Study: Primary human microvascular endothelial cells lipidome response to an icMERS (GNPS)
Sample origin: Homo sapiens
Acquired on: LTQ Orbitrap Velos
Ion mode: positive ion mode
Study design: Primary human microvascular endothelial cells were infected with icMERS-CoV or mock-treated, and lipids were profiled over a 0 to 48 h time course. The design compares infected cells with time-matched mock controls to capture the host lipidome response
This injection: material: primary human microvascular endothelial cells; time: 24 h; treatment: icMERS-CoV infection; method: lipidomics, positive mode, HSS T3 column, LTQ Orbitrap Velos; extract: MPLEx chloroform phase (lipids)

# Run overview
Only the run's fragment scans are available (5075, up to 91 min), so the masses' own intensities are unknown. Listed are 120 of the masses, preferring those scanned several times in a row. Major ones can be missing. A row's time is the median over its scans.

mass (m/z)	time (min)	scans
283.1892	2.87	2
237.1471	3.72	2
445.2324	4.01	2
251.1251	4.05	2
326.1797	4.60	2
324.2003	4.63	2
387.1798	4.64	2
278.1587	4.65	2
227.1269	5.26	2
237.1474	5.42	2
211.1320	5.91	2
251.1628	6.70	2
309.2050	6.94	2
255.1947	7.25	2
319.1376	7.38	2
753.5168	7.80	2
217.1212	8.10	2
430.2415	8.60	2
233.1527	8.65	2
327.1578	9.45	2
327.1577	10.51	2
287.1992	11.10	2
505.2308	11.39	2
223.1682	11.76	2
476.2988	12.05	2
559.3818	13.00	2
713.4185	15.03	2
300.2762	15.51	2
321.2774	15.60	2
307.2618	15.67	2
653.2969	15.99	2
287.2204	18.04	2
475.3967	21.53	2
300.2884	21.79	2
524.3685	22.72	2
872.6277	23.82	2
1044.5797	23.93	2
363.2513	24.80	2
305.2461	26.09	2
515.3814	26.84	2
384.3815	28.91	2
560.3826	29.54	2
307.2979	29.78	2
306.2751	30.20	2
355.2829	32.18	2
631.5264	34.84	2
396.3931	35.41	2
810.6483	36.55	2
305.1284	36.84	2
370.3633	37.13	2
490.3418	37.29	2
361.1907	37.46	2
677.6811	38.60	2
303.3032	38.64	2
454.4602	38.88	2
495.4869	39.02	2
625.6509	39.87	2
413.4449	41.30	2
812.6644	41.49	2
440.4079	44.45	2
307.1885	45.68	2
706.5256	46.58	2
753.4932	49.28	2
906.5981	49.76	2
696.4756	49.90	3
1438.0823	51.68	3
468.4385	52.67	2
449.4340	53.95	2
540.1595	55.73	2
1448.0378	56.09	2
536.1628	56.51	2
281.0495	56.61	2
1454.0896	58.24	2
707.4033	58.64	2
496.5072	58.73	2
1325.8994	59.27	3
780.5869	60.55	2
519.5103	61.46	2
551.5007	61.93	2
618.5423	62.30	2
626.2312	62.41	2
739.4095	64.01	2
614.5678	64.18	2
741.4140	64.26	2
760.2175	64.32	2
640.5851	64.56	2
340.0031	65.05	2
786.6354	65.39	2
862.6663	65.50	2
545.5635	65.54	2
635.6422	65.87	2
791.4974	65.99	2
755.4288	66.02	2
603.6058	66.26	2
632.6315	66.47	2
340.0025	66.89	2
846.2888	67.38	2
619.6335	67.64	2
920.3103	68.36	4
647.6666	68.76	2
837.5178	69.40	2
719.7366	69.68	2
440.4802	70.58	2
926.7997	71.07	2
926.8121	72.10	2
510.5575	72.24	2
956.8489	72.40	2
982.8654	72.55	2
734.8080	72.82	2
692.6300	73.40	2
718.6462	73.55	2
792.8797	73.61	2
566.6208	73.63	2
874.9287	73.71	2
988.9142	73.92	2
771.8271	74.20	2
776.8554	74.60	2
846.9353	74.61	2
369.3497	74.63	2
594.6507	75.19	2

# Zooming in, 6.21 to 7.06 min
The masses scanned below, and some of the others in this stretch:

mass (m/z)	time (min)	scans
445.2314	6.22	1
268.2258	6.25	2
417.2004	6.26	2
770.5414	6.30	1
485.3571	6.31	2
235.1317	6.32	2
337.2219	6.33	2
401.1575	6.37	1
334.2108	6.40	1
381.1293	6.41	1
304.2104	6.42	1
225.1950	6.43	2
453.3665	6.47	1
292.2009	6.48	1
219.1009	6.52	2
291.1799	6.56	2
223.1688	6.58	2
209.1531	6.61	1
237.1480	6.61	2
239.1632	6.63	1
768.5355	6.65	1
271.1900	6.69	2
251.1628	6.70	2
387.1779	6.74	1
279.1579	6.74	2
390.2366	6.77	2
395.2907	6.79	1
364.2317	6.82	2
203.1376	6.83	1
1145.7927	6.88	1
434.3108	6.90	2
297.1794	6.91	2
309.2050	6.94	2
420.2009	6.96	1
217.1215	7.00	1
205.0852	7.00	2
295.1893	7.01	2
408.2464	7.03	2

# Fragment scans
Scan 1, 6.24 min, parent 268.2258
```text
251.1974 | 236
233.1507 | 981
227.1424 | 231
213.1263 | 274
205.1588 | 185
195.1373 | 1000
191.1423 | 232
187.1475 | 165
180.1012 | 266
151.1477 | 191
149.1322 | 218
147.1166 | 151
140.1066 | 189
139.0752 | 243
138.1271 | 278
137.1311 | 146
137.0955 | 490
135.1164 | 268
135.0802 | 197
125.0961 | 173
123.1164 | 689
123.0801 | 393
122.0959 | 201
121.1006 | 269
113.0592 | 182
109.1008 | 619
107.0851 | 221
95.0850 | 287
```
Assigned product ions: 195.1373 C12H19O2+, 137.0955 C9H13O+, 123.1164 C9H15+, 109.1008 C8H13+. Composition C16H30NO2+; not identified further.

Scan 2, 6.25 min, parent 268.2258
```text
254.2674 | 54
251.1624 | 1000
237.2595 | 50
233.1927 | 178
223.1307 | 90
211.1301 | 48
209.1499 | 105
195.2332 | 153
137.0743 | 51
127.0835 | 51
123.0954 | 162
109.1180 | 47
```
Composition C16H30NO2+; not identified further. This scan alone may not settle the call. Some main peaks are unassigned, so the spectrum may be mixed.

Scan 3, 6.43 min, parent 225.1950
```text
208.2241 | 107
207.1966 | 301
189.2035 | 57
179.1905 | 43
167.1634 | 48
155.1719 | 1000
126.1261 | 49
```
Tentative composition C13H25N2O+. This scan alone may not settle the call. Some main peaks are unassigned, so the spectrum may be mixed.

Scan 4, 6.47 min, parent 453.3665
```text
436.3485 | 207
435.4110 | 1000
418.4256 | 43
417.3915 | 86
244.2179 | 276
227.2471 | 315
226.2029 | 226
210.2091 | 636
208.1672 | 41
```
Tentative composition C26H49N2O4+. This scan alone may not settle the call.

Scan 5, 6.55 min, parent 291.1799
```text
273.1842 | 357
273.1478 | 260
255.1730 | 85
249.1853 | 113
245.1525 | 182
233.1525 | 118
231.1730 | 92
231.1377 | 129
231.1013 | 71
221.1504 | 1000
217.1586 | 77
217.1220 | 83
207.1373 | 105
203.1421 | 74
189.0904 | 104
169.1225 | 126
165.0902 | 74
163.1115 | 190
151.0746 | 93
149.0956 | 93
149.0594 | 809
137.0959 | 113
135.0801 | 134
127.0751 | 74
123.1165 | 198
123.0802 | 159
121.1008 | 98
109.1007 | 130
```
Tentative composition C14H27O6+. This spectrum alone may not be enough to confirm it.

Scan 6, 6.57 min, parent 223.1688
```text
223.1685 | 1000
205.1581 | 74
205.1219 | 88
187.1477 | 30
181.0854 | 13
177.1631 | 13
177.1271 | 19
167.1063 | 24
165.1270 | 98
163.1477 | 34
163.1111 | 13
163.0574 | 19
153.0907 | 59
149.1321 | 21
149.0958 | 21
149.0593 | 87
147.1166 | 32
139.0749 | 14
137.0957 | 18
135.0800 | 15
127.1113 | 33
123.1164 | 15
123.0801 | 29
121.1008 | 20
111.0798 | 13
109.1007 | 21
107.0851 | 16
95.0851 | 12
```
Fragment formulas: 205.1581 C14H21O+, 165.1270 C11H17O+, 163.1477 C12H19+, 153.0907 C9H13O2+, 147.1166 C11H15+, 127.1113 C8H15O+. Ion C14H23O2+, likely [M+H]+ of C14H22O2; structure open.

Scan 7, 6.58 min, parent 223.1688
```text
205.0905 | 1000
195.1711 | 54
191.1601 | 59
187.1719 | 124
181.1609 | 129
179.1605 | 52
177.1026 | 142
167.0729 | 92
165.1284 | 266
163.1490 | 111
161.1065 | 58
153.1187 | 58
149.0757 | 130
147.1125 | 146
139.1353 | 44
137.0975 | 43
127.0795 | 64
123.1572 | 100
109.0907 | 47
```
Neutral losses: C2H4O2 to 163.1490. Composition C14H23O2+; not identified further. This scan alone may not settle the call. Some main peaks are unassigned, so the spectrum may be mixed.

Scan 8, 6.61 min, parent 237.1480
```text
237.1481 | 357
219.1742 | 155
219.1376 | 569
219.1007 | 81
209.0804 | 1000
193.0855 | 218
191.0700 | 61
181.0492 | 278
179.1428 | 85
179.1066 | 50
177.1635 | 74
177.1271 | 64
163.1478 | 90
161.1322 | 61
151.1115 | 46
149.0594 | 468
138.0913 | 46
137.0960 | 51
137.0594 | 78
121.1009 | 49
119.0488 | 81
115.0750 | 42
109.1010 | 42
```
Neutral losses: H2O to 219.1376. Ion C14H21O3+, likely [M+H]+ of C14H20O3; structure open.

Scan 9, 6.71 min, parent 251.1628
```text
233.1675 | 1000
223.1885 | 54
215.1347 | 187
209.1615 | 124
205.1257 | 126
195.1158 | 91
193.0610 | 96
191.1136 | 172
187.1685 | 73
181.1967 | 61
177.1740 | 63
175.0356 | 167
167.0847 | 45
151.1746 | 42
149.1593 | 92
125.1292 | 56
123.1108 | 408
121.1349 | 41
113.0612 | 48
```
Composition C15H23O3+; not identified further. This scan alone may not settle the call. Some main peaks are unassigned, so the spectrum may be mixed.

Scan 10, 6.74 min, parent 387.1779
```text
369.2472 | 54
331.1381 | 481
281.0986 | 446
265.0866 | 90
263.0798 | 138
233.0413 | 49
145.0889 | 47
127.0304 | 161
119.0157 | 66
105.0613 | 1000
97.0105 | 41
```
Tentative composition C22H27O6+. This scan alone may not settle the call. Some main peaks are unassigned, so the spectrum may be mixed.

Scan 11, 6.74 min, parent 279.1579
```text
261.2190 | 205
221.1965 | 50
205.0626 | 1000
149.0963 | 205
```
Composition C16H23O4+; not identified further. This scan alone may not settle the call. Some main peaks are unassigned, so the spectrum may be mixed.

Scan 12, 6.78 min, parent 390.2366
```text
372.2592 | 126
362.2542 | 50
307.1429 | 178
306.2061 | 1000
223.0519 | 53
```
Ion C21H32N3O4+, likely [M+H]+ of C21H31N3O4; structure open. This scan alone may not settle the call.

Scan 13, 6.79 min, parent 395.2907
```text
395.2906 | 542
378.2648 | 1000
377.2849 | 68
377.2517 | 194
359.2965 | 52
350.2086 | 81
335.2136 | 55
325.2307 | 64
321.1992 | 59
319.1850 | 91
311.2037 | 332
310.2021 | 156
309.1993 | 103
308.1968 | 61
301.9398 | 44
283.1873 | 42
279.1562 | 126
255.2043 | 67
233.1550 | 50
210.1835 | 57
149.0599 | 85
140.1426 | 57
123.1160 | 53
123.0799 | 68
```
Neutral losses: NH3 to 378.2648. By mass alone: 140.1426 C9H18N+, 123.1160 C9H15+, 123.0799 C8H11O+.

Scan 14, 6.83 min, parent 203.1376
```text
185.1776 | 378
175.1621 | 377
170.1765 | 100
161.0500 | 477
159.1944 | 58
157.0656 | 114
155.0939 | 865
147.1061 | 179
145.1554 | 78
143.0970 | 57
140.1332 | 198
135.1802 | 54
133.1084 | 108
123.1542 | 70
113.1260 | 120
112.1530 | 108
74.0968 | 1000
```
Neutral losses: C5H7NO3 to 74.0968. By mass alone: 74.0968 C4H12N+.

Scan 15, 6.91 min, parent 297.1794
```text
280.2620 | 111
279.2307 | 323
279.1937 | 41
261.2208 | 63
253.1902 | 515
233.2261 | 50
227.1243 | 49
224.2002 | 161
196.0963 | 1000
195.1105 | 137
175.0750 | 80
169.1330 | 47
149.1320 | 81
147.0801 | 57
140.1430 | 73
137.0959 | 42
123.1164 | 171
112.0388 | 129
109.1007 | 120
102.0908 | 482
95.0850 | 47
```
Neutral losses: CO2 to 253.1902. Ion C15H25N2O4+, likely [M+H]+ of C15H24N2O4; structure open. This scan alone may not settle the call.

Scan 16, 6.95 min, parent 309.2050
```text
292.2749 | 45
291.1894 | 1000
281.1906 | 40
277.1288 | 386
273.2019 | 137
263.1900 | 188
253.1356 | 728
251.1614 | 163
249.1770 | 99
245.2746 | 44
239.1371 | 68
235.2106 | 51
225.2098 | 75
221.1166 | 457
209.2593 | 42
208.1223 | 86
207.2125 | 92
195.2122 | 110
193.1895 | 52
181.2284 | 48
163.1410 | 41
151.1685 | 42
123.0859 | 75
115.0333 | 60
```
Composition C18H29O4+; not identified further. This scan alone may not settle the call. Some main peaks are unassigned, so the spectrum may be mixed.

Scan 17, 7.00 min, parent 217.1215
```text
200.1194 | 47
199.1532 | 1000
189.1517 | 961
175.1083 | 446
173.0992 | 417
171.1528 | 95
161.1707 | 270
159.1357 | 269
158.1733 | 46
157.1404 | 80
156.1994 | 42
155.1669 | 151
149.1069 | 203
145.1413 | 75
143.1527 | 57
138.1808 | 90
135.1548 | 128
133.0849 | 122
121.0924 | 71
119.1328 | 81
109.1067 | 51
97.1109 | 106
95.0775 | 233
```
Tentative composition C14H17O2+. This scan alone may not settle the call. Some main peaks are unassigned, so the spectrum may be mixed.

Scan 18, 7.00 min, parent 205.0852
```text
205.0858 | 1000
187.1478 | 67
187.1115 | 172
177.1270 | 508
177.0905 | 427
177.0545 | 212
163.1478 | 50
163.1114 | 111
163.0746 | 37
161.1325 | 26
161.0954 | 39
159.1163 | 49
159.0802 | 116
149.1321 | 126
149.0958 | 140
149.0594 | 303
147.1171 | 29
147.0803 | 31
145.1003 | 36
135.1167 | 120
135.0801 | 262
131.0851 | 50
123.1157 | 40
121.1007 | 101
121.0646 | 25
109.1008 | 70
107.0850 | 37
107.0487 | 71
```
Neutral losses: CO to 177.0905, C2H4 to 177.0545, CH2O2 to 159.0802. Assigned ions: 177.0905 C11H13O2+, 177.0545 C10H9O3+, 149.0594 C9H9O2+, 135.0801 C9H11O+. Tentative composition C12H13O3+.

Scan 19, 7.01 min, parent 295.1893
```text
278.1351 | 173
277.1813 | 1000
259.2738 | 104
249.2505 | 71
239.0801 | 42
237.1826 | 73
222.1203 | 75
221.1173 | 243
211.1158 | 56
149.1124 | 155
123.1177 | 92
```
Tentative composition C17H27O4+.

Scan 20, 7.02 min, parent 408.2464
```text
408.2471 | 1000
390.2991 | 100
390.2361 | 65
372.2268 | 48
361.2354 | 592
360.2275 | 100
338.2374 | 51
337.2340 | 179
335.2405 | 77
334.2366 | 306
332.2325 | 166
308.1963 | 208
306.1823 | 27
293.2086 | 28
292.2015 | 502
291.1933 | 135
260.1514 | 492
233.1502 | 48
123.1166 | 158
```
Neutral losses: H2O to 390.2361. By mass alone: 123.1166 C9H15+. Tentative formulas, best first: C21H34N3O5+, score 0.66. If right, neutral C21H33N3O5, [M+H]+.

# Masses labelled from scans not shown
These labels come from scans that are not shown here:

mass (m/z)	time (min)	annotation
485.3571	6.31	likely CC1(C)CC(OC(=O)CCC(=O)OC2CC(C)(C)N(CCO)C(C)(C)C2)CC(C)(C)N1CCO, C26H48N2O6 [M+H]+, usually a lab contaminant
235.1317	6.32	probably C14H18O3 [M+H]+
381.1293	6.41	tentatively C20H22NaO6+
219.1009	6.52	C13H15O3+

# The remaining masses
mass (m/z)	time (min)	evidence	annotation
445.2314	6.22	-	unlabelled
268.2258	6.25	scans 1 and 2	C16H30NO2+
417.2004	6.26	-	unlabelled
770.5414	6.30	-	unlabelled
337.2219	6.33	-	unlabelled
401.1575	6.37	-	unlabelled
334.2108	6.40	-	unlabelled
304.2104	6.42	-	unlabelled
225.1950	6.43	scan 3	tentatively C13H25N2O+ (the spectrum may be mixed)
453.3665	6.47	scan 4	tentatively C26H49N2O4+
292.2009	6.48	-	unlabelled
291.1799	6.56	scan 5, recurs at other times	tentatively C14H27O6+ (perhaps background, or a peak's tail)
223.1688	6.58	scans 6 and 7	probably C14H22O2 [M+H]+
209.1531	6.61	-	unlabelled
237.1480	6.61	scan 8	probably C14H20O3 [M+H]+
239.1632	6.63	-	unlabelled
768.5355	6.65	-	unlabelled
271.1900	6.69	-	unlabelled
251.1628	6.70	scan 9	probably C15H23O3+ (the spectrum may be mixed)
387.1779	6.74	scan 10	tentatively C22H27O6+ (the spectrum may be mixed)
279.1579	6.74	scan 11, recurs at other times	probably C16H23O4+ (the spectrum may be mixed) (perhaps background, or a peak's tail)
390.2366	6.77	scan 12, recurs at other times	probably C21H31N3O4 [M+H]+ (perhaps background, or a peak's tail)
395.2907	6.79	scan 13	unlabelled
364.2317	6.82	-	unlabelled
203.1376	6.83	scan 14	unlabelled
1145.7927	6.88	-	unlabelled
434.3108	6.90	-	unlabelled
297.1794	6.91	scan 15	probably C15H24N2O4 [M+H]+
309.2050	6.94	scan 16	probably C18H29O4+ (the spectrum may be mixed)
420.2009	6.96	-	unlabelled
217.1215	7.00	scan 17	tentatively C14H17O2+ (the spectrum may be mixed)
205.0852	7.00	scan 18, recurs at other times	tentatively C12H13O3+ (perhaps background, or a peak's tail)
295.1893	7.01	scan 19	tentatively C17H27O4+
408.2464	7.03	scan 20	unlabelled